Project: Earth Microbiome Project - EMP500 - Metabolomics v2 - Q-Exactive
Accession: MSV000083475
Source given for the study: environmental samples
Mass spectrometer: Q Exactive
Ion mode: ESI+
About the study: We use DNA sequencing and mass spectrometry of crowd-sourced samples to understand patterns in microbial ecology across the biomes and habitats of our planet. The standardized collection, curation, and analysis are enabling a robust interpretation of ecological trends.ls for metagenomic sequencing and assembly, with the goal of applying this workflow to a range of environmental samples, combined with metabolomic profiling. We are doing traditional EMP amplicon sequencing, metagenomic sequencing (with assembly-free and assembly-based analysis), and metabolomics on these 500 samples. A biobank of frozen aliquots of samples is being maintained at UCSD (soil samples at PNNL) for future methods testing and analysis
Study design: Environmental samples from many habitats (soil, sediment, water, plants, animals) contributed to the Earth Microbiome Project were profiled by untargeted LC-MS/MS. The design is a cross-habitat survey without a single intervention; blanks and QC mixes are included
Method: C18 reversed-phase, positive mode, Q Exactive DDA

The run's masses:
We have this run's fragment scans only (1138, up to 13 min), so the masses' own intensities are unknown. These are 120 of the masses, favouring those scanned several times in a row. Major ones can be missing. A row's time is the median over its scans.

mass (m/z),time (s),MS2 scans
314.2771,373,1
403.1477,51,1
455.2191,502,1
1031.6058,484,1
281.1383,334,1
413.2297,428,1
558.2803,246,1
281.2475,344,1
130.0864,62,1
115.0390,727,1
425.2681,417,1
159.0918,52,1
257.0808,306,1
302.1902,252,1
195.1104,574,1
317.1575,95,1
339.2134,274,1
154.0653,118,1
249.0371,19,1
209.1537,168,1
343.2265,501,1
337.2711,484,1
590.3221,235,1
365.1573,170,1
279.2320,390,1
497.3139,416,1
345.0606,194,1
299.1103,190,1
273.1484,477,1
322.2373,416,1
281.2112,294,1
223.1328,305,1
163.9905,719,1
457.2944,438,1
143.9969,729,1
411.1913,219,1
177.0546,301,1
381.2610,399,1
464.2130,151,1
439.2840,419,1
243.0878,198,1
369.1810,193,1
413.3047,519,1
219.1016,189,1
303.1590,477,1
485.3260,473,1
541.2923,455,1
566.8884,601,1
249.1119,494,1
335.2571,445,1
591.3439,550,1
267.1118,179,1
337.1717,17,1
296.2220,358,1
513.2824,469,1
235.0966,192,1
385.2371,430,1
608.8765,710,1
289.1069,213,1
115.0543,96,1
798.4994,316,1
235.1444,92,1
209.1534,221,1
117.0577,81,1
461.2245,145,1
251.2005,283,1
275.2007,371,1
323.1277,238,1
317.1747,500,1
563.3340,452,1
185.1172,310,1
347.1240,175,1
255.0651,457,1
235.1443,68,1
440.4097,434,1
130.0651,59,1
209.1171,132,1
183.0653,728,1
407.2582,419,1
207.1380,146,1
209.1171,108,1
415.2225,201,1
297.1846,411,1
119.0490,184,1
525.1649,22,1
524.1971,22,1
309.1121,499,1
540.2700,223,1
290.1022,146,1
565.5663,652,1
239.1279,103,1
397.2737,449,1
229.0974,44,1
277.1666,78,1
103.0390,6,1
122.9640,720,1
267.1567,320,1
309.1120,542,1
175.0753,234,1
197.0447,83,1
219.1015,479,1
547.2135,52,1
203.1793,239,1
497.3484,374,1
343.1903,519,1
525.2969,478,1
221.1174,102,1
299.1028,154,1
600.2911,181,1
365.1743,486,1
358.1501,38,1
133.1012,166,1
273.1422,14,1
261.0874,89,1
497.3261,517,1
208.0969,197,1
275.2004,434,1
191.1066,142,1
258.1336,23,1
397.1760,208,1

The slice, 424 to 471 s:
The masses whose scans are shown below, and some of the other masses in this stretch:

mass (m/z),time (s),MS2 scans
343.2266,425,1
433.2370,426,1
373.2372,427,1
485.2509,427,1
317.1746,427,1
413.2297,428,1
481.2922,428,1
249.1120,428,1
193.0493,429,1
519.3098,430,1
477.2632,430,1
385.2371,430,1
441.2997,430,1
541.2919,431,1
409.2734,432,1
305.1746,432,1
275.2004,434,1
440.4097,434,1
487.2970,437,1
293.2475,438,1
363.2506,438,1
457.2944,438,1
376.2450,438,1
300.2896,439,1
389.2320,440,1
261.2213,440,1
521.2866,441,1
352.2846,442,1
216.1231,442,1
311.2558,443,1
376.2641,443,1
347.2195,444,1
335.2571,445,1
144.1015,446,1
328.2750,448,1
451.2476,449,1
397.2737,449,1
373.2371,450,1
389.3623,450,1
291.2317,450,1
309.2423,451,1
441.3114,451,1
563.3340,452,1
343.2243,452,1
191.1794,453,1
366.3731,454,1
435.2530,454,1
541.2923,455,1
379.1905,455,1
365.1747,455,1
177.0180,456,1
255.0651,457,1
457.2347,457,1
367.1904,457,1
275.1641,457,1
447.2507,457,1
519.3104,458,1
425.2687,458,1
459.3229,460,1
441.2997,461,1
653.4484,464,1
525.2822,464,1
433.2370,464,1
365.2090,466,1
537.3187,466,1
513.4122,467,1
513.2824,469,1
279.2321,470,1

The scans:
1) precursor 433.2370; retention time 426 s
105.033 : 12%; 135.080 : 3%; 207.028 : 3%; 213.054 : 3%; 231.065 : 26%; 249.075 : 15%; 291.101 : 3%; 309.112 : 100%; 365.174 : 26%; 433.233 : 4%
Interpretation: Likely formula C28H32O4 ([M+H]+, ion C28H33O4+). Class: Benzene and substituted derivatives.
Candidates for C28H32O4 [M+H]+, with the chance of each: C=C(C)C(CC=C(C)C)Cc1c(O)c2c(c(C(=O)c3ccccc3)c1O)OC(C)(C)C=C2 (in silico), p=0.04; CC(C)=CCCC(C)=CCc1c(O)c2c(c(C(=O)c3ccccc3)c1O)OC(C)(C)C=C2 (in silico), p=0.04; CC(C)=CCCC(C)=CCc1c(O)c(C(=O)c2ccccc2)c(O)c2c1OC(C)(C)C=C2 (in silico), p=0.03; none of these, p=0.89
Assigned peaks: m/z 433.233 C28H33O4+ (precursor); m/z 365.174 C23H25O4+ (loss of C5H8); m/z 309.112 C19H17O4+; m/z 231.065 C13H11O4+; m/z 105.033 C7H5O+

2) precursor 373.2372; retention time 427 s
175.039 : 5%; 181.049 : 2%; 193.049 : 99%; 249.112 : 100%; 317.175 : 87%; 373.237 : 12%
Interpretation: Composition C23H33O4+; not identified further.
Assigned peaks: m/z 373.237 C23H33O4+ (precursor); m/z 317.175 C19H25O4+ (loss of C4H8); m/z 249.112 C14H17O4+; m/z 193.049 C10H9O4+; m/z 175.039 C10H7O3+

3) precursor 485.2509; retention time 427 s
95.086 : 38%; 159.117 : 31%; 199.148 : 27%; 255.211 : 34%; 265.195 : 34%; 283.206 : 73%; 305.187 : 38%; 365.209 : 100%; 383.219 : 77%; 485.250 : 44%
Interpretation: Likely formula C26H38O7 ([M+Na]+, ion C26H38NaO7+).
Candidates for C26H38O7 [M+Na]+, with the chance of each: C=CC(=C)CCC1(C)C(C)CCC23C(OC(C)=O)OC(OC(C)=O)C2CC(OC(C)=O)CC13, p=0.26; CC(=O)OC1C=C(C)C2C3CC(C)=CCCC(C)(OC(C)=O)C(O3)C2C1C(C)(C)OC(C)=O, p=0.05; none of these, p=0.69
Assigned peaks: m/z 485.250 C26H38NaO7+ (precursor); m/z 383.219 C22H32NaO4+; m/z 365.209 C22H30NaO3+; m/z 305.187 C20H26NaO+; m/z 283.206 C20H27O+; m/z 265.195 C20H25+; m/z 255.211 C19H27+; m/z 199.148 C15H19+; m/z 159.117 C12H15+; m/z 95.086 C7H11+

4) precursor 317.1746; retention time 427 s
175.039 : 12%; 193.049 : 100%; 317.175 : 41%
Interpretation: Composition C19H25O4+; not identified further.
Assigned peaks: m/z 317.175 C19H25O4+ (precursor); m/z 193.049 C10H9O4+; m/z 175.039 C10H7O3+

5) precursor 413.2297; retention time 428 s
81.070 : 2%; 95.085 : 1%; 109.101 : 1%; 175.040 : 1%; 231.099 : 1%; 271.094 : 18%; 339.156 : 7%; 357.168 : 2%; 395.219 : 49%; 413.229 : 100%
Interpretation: Likely formula C23H34O5 ([M+Na]+, ion C23H34NaO5+).
Assigned peaks: m/z 413.229 C23H34NaO5+ (precursor); m/z 395.219 C23H32NaO4+ (loss of H2O); m/z 339.156 C19H24NaO4+ (loss of C4H10O); m/z 271.094 C14H16NaO4+

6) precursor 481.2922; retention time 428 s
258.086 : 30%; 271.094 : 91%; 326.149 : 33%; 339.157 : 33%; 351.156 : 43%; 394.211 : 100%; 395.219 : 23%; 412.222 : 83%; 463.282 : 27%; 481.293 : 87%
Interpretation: Best ion formula, uncertain: C28H42NaO5+. This ion alone may not settle the call.
Assigned peaks: m/z 481.293 C28H42NaO5+ (precursor); m/z 463.282 C28H40NaO4+ (loss of H2O); m/z 412.222 C23H33NaO5+•; m/z 395.219 C23H32NaO4+ (loss of C5H10O); m/z 394.211 C23H31NaO4+•; m/z 351.156 C20H24NaO4+; m/z 339.157 C19H24NaO4+; m/z 326.149 C18H23NaO4+•; m/z 271.094 C14H16NaO4+; m/z 258.086 C13H15NaO4+•

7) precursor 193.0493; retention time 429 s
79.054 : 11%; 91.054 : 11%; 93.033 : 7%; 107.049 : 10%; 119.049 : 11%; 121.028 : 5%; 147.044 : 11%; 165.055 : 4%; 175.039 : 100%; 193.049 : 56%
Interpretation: Composition C10H9O4+; not identified further.
Assigned peaks: m/z 193.049 C10H9O4+ (precursor); m/z 175.039 C10H7O3+ (loss of H2O); m/z 147.044 C9H7O2+ (loss of CH2O2); m/z 121.028 C7H5O2+ (loss of C3H4O2); m/z 119.049 C8H7O+ (loss of C2H2O3); m/z 107.049 C7H7O+ (loss of C3H2O3); m/z 93.033 C6H5O+; m/z 91.054 C7H7+; m/z 79.054 C6H7+

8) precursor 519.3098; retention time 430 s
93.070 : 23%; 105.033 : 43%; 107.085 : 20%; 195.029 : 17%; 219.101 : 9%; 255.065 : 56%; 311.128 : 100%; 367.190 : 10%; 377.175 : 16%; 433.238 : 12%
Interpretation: Likely formula C33H42O5 ([M+H]+, ion C33H43O5+).
Assigned peaks: m/z 433.238 C28H33O4+ (loss of C5H10O); m/z 377.175 C24H25O4+; m/z 367.190 C23H27O4+; m/z 311.128 C19H19O4+; m/z 255.065 C15H11O4+; m/z 219.101 C13H15O3+; m/z 195.029 C9H7O5+; m/z 107.085 C8H11+; m/z 105.033 C7H5O+; m/z 93.070 C7H9+

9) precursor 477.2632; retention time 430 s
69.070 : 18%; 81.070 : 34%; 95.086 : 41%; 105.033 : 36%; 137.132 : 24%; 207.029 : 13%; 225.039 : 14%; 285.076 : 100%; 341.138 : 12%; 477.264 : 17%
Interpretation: Tentatively CC(C)=CCC1=C2OC(O)CC23CC(CC=C(C)C)C(C)(C)C(C(=O)c2ccccc2)(C1=O)C3=O (C30H36O5, [M+H]+).
Candidates for C30H36O5 [M+H]+, with the chance of each: CC(C)=CCC1=C2OC(O)CC23CC(CC=C(C)C)C(C)(C)C(C(=O)c2ccccc2)(C1=O)C3=O, p=0.61; none of these, p=0.39
Assigned peaks: m/z 477.264 C30H37O5+ (precursor); m/z 341.138 C20H21O5+; m/z 285.076 C16H13O5+; m/z 207.029 C10H7O5+; m/z 137.132 C10H17+; m/z 105.033 C7H5O+; m/z 95.086 C7H11+; m/z 81.070 C6H9+; m/z 69.070 C5H9+

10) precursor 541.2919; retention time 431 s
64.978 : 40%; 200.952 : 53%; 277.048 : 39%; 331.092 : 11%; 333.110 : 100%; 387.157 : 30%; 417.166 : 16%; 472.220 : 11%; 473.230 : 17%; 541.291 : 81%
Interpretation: Appears at about the same time as scan 8, and together they fit one molecule, C33H42O5, as [M+H]+ there and [M+Na]+ here. The ion is then C33H42NaO5+.
Assigned peaks: m/z 541.291 C33H42NaO5+ (precursor); m/z 473.230 C28H34NaO5+ (loss of C5H8); m/z 417.166 C24H26NaO5+; m/z 387.157 C23H24NaO4+; m/z 333.110 C19H18NaO4+; m/z 277.048 C15H10NaO4+

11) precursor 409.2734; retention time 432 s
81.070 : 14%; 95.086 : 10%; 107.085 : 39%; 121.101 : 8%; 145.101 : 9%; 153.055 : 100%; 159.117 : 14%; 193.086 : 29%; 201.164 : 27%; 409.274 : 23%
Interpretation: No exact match. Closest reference: smenochromene D, COc1cc2c3cc1OCC(C)=CCCC(C)=CCCC(C)(C=C3)O2 ([M+H]+ 341.2111), shifted by +68.0626 (+C5H8). Ion C27H37O3+, neutral C27H36O3. The formula is firmer than the structure.
Assigned peaks: m/z 409.274 C27H37O3+ (precursor); m/z 201.164 C15H21+; m/z 193.086 C11H13O3+; m/z 159.117 C12H15+; m/z 153.055 C8H9O3+; m/z 145.101 C11H13+; m/z 121.101 C9H13+; m/z 107.085 C8H11+

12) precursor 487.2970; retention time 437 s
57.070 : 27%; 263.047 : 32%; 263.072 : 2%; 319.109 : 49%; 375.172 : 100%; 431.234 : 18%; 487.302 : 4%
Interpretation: Tentatively CC(C)(C)c1cc2c(c(C(C)(C)C)c1)OP(=O)(O)Oc1c(cc(C(C)(C)C)cc1C(C)(C)C)C2 (C29H43O4P, [M+H]+). Class: Organic phosphoric acids and derivatives.
Candidates for C29H43O4P [M+H]+, with the chance of each: CC(C)(C)c1cc2c(c(C(C)(C)C)c1)OP(=O)(O)Oc1c(cc(C(C)(C)C)cc1C(C)(C)C)C2, p=0.54; CC(C)(C)c1ccc2c(C(C)(C)C)c1Cc1c(C(C)(C)C)ccc(c1C(C)(C)C)OP(=O)(O)O2, p=0.04; COP1(=O)Oc2c(cc(C(C)(C)C)cc2C(C)(C)C)-c2cc(C(C)(C)C)cc(C(C)(C)C)c2O1, p=0.04; CC(C)(C)c1cc2c(c(C(C)(C)C)c1)Cc1c(cc(C(C)(C)C)cc1C(C)(C)C)OP(=O)(O)O2, p=0.04; none of these, p=0.34
Assigned peaks: m/z 487.302 C29H44O4P+ (precursor); m/z 431.234 C25H36O4P+ (loss of C4H8); m/z 375.172 C21H28O4P+; m/z 319.109 C17H20O4P+; m/z 263.047 C13H12O4P+; m/z 57.070 C4H9+

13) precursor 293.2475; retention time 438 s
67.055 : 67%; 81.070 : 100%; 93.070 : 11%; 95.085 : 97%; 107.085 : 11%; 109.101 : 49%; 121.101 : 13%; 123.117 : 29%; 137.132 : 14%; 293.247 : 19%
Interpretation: Tentatively the lipid FA 18:3 methyl ester (C19H32O2, [M+H]+).
Assigned peaks: m/z 293.247 C19H33O2+ (precursor); m/z 137.132 C10H17+; m/z 123.117 C9H15+; m/z 121.101 C9H13+; m/z 109.101 C8H13+; m/z 107.085 C8H11+; m/z 95.085 C7H11+; m/z 93.070 C7H9+; m/z 81.070 C6H9+; m/z 67.055 C5H7+

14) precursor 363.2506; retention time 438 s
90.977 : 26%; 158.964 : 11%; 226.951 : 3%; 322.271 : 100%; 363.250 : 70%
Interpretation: Composition C20H36NaO4+; not identified further. This ion alone may not settle the call. Much of the strong signal is not assigned to this ion.

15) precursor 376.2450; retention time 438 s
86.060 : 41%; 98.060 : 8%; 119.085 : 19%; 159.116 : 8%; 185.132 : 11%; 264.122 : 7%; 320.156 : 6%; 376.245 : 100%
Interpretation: Fragments with one fitting formula: 119.085 C9H11+, 98.060 C5H8NO+, 86.060 C4H8NO+. No formula scored well. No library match.

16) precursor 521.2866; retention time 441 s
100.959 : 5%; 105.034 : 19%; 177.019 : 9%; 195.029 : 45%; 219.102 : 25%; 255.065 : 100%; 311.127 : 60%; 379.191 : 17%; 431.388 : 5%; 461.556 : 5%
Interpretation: Best ion formula, uncertain: C30H42NaO6+. This ion alone may not settle the call.
Assigned peaks: m/z 379.191 C24H27O4+; m/z 255.065 C15H11O4+; m/z 219.102 C13H15O3+; m/z 195.029 C9H7O5+; m/z 177.019 C9H5O4+; m/z 105.034 C7H5O+

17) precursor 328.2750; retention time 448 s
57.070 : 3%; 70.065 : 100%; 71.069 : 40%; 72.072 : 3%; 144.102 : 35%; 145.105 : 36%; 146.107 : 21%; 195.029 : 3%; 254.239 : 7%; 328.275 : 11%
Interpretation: Fragments with one fitting formula: 70.065 C4H8N+. Commonly read as 70.065 (proline immonium), though other structures fit. No formula scored well. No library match.

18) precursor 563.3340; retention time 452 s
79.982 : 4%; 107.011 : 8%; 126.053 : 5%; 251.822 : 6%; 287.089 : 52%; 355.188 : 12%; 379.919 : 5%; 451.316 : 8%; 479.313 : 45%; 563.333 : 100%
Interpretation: Likely formula C33H48O6 ([M+Na]+, ion C33H48NaO6+).
Assigned peaks: m/z 563.333 C33H48NaO6+ (precursor); m/z 479.313 C29H44NaO4+ (loss of C4H4O2); m/z 355.188 C20H28NaO4+; m/z 287.089 C14H16NaO5+; m/z 107.011 C4H4NaO2+

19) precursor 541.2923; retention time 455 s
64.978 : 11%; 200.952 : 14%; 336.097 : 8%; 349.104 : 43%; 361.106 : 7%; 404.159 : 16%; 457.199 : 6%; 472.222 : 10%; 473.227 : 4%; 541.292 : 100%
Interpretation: Best ion formula, uncertain: C33H42NaO5+.
Assigned peaks: m/z 541.292 C33H42NaO5+ (precursor); m/z 472.222 C28H33NaO5+•; m/z 457.199 C27H30NaO5+ (loss of C6H12); m/z 404.159 C23H25NaO5+•; m/z 349.104 C19H18NaO5+; m/z 336.097 C18H17NaO5+•

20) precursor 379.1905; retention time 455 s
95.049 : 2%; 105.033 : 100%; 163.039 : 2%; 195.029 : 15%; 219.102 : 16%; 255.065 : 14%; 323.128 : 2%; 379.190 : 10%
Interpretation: Likely formula C24H26O4 ([M+H]+, ion C24H27O4+).
Assigned peaks: m/z 379.190 C24H27O4+ (precursor); m/z 255.065 C15H11O4+; m/z 219.102 C13H15O3+; m/z 105.033 C7H5O+

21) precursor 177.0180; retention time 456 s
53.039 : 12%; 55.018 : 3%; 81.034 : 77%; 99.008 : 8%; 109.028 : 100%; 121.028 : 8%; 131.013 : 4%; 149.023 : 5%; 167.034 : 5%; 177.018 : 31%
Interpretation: Composition C9H5O4+; not identified further.
Assigned peaks: m/z 177.018 C9H5O4+ (precursor); m/z 149.023 C8H5O3+ (loss of CO); m/z 121.028 C7H5O2+ (loss of C2O2)

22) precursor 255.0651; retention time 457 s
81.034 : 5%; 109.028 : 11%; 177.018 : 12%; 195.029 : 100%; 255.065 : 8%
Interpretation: Best ion formula, uncertain: C15H11O4+. Possibly formed in the source. Much of the strong signal is not assigned to this ion.

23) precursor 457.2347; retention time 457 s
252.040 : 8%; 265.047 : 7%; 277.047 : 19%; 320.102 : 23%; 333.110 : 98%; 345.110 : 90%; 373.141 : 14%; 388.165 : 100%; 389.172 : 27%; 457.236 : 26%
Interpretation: Best ion formula, uncertain: C28H34NaO4+. Class: Benzene and substituted derivatives. This ion alone may not settle the call.
Assigned peaks: m/z 457.236 C28H34NaO4+ (precursor); m/z 389.172 C23H26NaO4+ (loss of C5H8); m/z 388.165 C23H25NaO4+•; m/z 373.141 C22H22NaO4+ (loss of C6H12); m/z 345.110 C20H18NaO4+; m/z 333.110 C19H18NaO4+; m/z 320.102 C18H17NaO4+•; m/z 277.047 C15H10NaO4+; m/z 265.047 C14H10NaO4+

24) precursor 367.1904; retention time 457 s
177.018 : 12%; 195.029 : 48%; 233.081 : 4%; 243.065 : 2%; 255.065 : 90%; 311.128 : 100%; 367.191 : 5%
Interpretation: [M+H]+ of C23H26O4; a weak lead is Clusiaphenone B, CC(C)=CCc1c(O)c(CC=C(C)C)c(O)c(C(=O)c2ccccc2)c1O or something close to it. Class: Benzene and substituted derivatives.
Candidates for C23H26O4 [M+H]+, with the chance of each: Clusiaphenone B, CC(C)=CCc1c(O)c(CC=C(C)C)c(O)c(C(=O)c2ccccc2)c1O, p=0.30; none of these, p=0.70
Assigned peaks: m/z 367.191 C23H27O4+ (precursor); m/z 311.128 C19H19O4+ (loss of C4H8); m/z 255.065 C15H11O4+; m/z 233.081 C13H13O4+; m/z 177.018 C9H5O4+

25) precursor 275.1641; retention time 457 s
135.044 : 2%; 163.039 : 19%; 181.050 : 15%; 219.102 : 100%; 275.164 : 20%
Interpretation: Best ion formula, uncertain: C17H23O3+.
Candidates for C17H22O3 [M+H]+, with the chance of each: Nervogenic acid, CC(C)=CCc1cc(C(=O)O)cc(CC=C(C)C)c1O, p=0.19; none of these, p=0.81
Assigned peaks: m/z 275.164 C17H23O3+ (precursor); m/z 219.102 C13H15O3+ (loss of C4H8); m/z 163.039 C9H7O3+

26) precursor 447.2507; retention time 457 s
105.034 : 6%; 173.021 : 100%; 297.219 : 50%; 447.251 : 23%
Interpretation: Composition C27H36NaO4+; not identified further. This ion alone may not settle the call.
Assigned peaks: m/z 447.251 C27H36NaO4+ (precursor); m/z 297.219 C19H30NaO+; m/z 173.021 C8H6NaO3+; m/z 105.034 C7H5O+

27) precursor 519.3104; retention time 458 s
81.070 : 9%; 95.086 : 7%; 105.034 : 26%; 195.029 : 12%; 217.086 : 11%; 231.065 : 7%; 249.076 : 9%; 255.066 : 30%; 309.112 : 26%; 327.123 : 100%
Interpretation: Composition C33H43O5+; not identified further. This ion alone may not settle the call.
Assigned peaks: m/z 327.123 C19H19O5+; m/z 309.112 C19H17O4+; m/z 255.066 C15H11O4+; m/z 249.076 C13H13O5+; m/z 231.065 C13H11O4+; m/z 217.086 C13H13O3+; m/z 195.029 C9H7O5+; m/z 105.034 C7H5O+; m/z 95.086 C7H11+; m/z 81.070 C6H9+

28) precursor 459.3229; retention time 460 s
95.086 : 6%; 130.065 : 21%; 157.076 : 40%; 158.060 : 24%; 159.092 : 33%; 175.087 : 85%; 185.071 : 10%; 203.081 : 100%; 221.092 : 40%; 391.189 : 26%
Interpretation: Likely formula C27H42N2O4 ([M+H]+, ion C27H43N2O4+).
Assigned peaks: m/z 221.092 C11H13N2O3+; m/z 203.081 C11H11N2O2+; m/z 185.071 C11H9N2O+; m/z 175.087 C10H11N2O+; m/z 159.092 C10H11N2+; m/z 158.060 C10H8NO+; m/z 157.076 C10H9N2+; m/z 130.065 C9H8N+; m/z 95.086 C7H11+

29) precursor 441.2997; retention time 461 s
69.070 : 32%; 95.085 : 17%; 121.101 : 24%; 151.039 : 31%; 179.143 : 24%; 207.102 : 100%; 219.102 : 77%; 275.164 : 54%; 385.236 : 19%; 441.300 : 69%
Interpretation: Best ion formula, uncertain: C28H41O4+.
Candidates for C28H40O4 [M+H]+, with the chance of each: CC(C)=CCC(=O)C1=C(O)C2(C)CC(CC=C(C)C)C(C)(C)C(CC=C(C)C)(C1=O)C2=O, p=0.21; CC(=O)C1=C(O)C2(CC=C(C)C)CC(CC=C(C)C)C(C)(C)C(CC=C(C)C)(C1=O)C2=O, p=0.10; none of these, p=0.69
Assigned peaks: m/z 441.300 C28H41O4+ (precursor); m/z 385.236 C24H33O4+ (loss of C4H8); m/z 275.164 C17H23O3+; m/z 219.102 C13H15O3+; m/z 207.102 C12H15O3+; m/z 179.143 C12H19O+; m/z 151.039 C8H7O3+; m/z 121.101 C9H13+; m/z 95.085 C7H11+; m/z 69.070 C5H9+

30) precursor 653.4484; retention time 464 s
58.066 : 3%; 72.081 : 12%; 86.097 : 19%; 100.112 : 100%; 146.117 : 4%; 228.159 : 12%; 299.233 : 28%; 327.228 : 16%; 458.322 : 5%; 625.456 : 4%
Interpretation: Likely formula C34H60N4O8 ([M+H]+, ion C34H61N4O8+). Class: Peptidomimetics.
Candidates for C34H60N4O8 [M+H]+, with the chance of each: CC(C)CC1NC(=O)C(C(C)C)NC(=O)C(C(C)C)OC(=O)C(CC(C)C)N(C)C(=O)C(C(C)C)NC(=O)C(CC(C)C)OC1=O, p=0.10; Sporidesmolide II, CCC(C)C1N=C(O)C(C(C)C)OC(=O)C(CC(C)C)N(C)C(=O)C(C(C)C)N=C(O)C(C(C)C)OC(=O)C(CC(C)C)N=C1O, p=0.08; none of these, p=0.82
Assigned peaks: m/z 458.322 C23H44N3O6+; m/z 327.228 C17H31N2O4+; m/z 299.233 C16H31N2O3+; m/z 228.159 C12H22NO3+; m/z 100.112 C6H14N+; m/z 86.097 C5H12N+; m/z 72.081 C4H10N+

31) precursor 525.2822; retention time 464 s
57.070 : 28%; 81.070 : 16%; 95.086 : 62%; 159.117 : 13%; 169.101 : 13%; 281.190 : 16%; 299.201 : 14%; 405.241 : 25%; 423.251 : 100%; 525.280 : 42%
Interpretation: Best ion formula, uncertain: C29H42NaO7+.
Assigned peaks: m/z 525.280 C29H42NaO7+ (precursor); m/z 423.251 C25H36NaO4+; m/z 405.241 C25H34NaO3+; m/z 299.201 C20H27O2+; m/z 281.190 C20H25O+; m/z 169.101 C13H13+; m/z 159.117 C12H15+; m/z 95.086 C7H11+; m/z 81.070 C6H9+; m/z 57.070 C4H9+

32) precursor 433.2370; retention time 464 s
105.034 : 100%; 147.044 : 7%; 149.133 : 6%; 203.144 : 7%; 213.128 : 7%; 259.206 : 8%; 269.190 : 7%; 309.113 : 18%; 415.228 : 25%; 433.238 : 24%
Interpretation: Composition C28H33O4+; not identified further.
Assigned peaks: m/z 433.238 C28H33O4+ (precursor); m/z 309.113 C19H17O4+; m/z 269.190 C19H25O+; m/z 259.206 C18H27O+; m/z 213.128 C15H17O+; m/z 203.144 C14H19O+; m/z 149.133 C11H17+; m/z 147.044 C9H7O2+; m/z 105.034 C7H5O+

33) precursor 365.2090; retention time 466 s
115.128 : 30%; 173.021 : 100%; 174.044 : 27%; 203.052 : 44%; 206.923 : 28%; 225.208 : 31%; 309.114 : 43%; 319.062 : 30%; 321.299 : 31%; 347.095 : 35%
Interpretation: Best ion formula, uncertain: C22H30NaO3+.

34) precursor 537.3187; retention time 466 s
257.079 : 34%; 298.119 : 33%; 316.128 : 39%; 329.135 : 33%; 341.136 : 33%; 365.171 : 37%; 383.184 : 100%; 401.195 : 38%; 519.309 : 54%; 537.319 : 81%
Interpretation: Best ion formula, uncertain: C31H46NaO6+.
Assigned peaks: m/z 537.319 C31H46NaO6+ (precursor); m/z 519.309 C31H44NaO5+ (loss of H2O); m/z 383.184 C21H28NaO5+; m/z 341.136 C18H22NaO5+; m/z 329.135 C17H22NaO5+; m/z 316.128 C16H21NaO5+•; m/z 298.119 C18H18O4+•; m/z 257.079 C13H14NaO4+

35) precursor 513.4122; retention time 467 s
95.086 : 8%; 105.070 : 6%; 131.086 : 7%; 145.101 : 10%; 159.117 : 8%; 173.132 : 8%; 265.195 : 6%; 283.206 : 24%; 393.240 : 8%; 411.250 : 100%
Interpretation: Fragments with one fitting formula: 173.132 C13H17+, 159.117 C12H15+, 145.101 C11H13+, 131.086 C10H11+, 105.070 C8H9+, 95.086 C7H11+. No formula scored well. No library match.

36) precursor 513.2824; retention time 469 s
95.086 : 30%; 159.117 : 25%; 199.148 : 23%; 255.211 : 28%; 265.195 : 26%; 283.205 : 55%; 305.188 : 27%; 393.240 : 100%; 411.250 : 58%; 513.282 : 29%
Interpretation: Likely formula C28H42O7 ([M+Na]+, ion C28H42NaO7+).
Candidates for C28H42O7 [M+Na]+, with the chance of each: C=CC(=C)CCC1(C)C(C)CCC23C(OC(C)=O)OC(OC(C)=O)C2CC(OC(=O)C(C)C)CC13, p=0.19; none of these, p=0.81
Assigned peaks: m/z 513.282 C28H42NaO7+ (precursor); m/z 411.250 C24H36NaO4+; m/z 393.240 C24H34NaO3+; m/z 305.188 C20H26NaO+; m/z 283.205 C20H27O+; m/z 265.195 C20H25+; m/z 255.211 C19H27+; m/z 199.148 C15H19+; m/z 159.117 C12H15+; m/z 95.086 C7H11+

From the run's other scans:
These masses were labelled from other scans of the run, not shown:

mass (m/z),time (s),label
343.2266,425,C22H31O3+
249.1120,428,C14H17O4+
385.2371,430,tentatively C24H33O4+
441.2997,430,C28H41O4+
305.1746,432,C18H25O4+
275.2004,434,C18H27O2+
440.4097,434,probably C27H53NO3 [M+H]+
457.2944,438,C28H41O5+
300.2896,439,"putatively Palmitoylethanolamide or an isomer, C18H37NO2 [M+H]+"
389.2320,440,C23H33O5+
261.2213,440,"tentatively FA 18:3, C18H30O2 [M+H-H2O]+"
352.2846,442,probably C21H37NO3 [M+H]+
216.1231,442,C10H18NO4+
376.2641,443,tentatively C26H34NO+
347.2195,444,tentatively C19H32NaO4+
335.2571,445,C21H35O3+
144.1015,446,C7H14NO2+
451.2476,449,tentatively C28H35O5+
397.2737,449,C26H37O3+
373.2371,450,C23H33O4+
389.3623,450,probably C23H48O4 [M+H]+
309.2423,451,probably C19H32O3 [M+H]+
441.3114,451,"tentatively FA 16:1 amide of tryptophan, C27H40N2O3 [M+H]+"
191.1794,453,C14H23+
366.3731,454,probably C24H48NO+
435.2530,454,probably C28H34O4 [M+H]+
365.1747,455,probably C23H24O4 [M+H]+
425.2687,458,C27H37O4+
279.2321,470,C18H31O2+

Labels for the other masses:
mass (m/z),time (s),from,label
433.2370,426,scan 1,probably C28H32O4 [M+H]+
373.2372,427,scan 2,C23H33O4+
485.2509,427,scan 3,probably C26H38O7 [M+Na]+
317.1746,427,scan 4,C19H25O4+
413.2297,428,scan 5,probably C23H34O5 [M+Na]+
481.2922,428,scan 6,tentatively C28H42NaO5+
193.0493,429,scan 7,C10H9O4+
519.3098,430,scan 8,probably C33H42O5 [M+H]+
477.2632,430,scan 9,"tentatively CC(C)=CCC1=C2OC(O)CC23CC(CC=C(C)C)C(C)(C)C(C(=O)c2ccccc2)(C1=O)C3=O, C30H36O5 [M+H]+"
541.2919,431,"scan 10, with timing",probably [M+Na]+ of the molecule that gives 519.3098 (C33H42O5)
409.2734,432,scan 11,probably C27H36O3 [M+H]+
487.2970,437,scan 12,"tentatively CC(C)(C)c1cc2c(c(C(C)(C)C)c1)OP(=O)(O)Oc1c(cc(C(C)(C)C)cc1C(C)(C)C)C2, C29H43O4P [M+H]+, usually a lab contaminant"
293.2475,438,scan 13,"tentatively FA 18:3 methyl ester, C19H32O2 [M+H]+"
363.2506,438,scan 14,probably C20H36NaO4+ (the spectrum may be mixed)
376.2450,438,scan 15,unassigned
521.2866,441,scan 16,tentatively C30H42NaO6+
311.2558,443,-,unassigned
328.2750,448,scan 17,unassigned
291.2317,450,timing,probably [M+H-H2O]+ of the molecule that gives 309.2423 (C19H32O3)
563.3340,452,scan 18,probably C33H48O6 [M+Na]+
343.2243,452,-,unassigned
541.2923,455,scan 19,tentatively C33H42NaO5+
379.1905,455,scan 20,probably C24H26O4 [M+H]+
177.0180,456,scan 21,C9H5O4+
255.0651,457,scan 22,tentatively C15H11O4+ (the spectrum may be mixed)
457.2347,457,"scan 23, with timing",probably [M+Na]+ of the molecule that gives 435.2530 (C28H34O4)
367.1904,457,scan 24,"tentatively Clusiaphenone B or an isomer, C23H26O4 [M+H]+"
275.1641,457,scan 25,tentatively C17H23O3+
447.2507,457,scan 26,probably C27H36NaO4+
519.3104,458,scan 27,probably C33H43O5+
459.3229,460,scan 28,probably C27H42N2O4 [M+H]+
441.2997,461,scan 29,tentatively C28H41O4+
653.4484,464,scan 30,probably C34H60N4O8 [M+H]+
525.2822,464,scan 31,tentatively C29H42NaO7+
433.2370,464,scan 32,C28H33O4+
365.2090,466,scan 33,tentatively C22H30NaO3+
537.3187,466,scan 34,tentatively C31H46NaO6+
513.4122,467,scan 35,unassigned
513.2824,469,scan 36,probably C28H42O7 [M+Na]+

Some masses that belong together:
- At 430 s, 2 masses probably come from one molecule, C33H42O5: 519.3098 [M+H]+ and 541.2919 [M+Na]+.
- At 451 s, 2 masses probably come from one molecule, C19H32O3: 309.2423 [M+H]+ and 291.2317 [M+H-H2O]+.
- At 454 s, 2 masses probably come from one molecule, C28H34O4: 435.2530 [M+H]+ and 457.2347 [M+Na]+.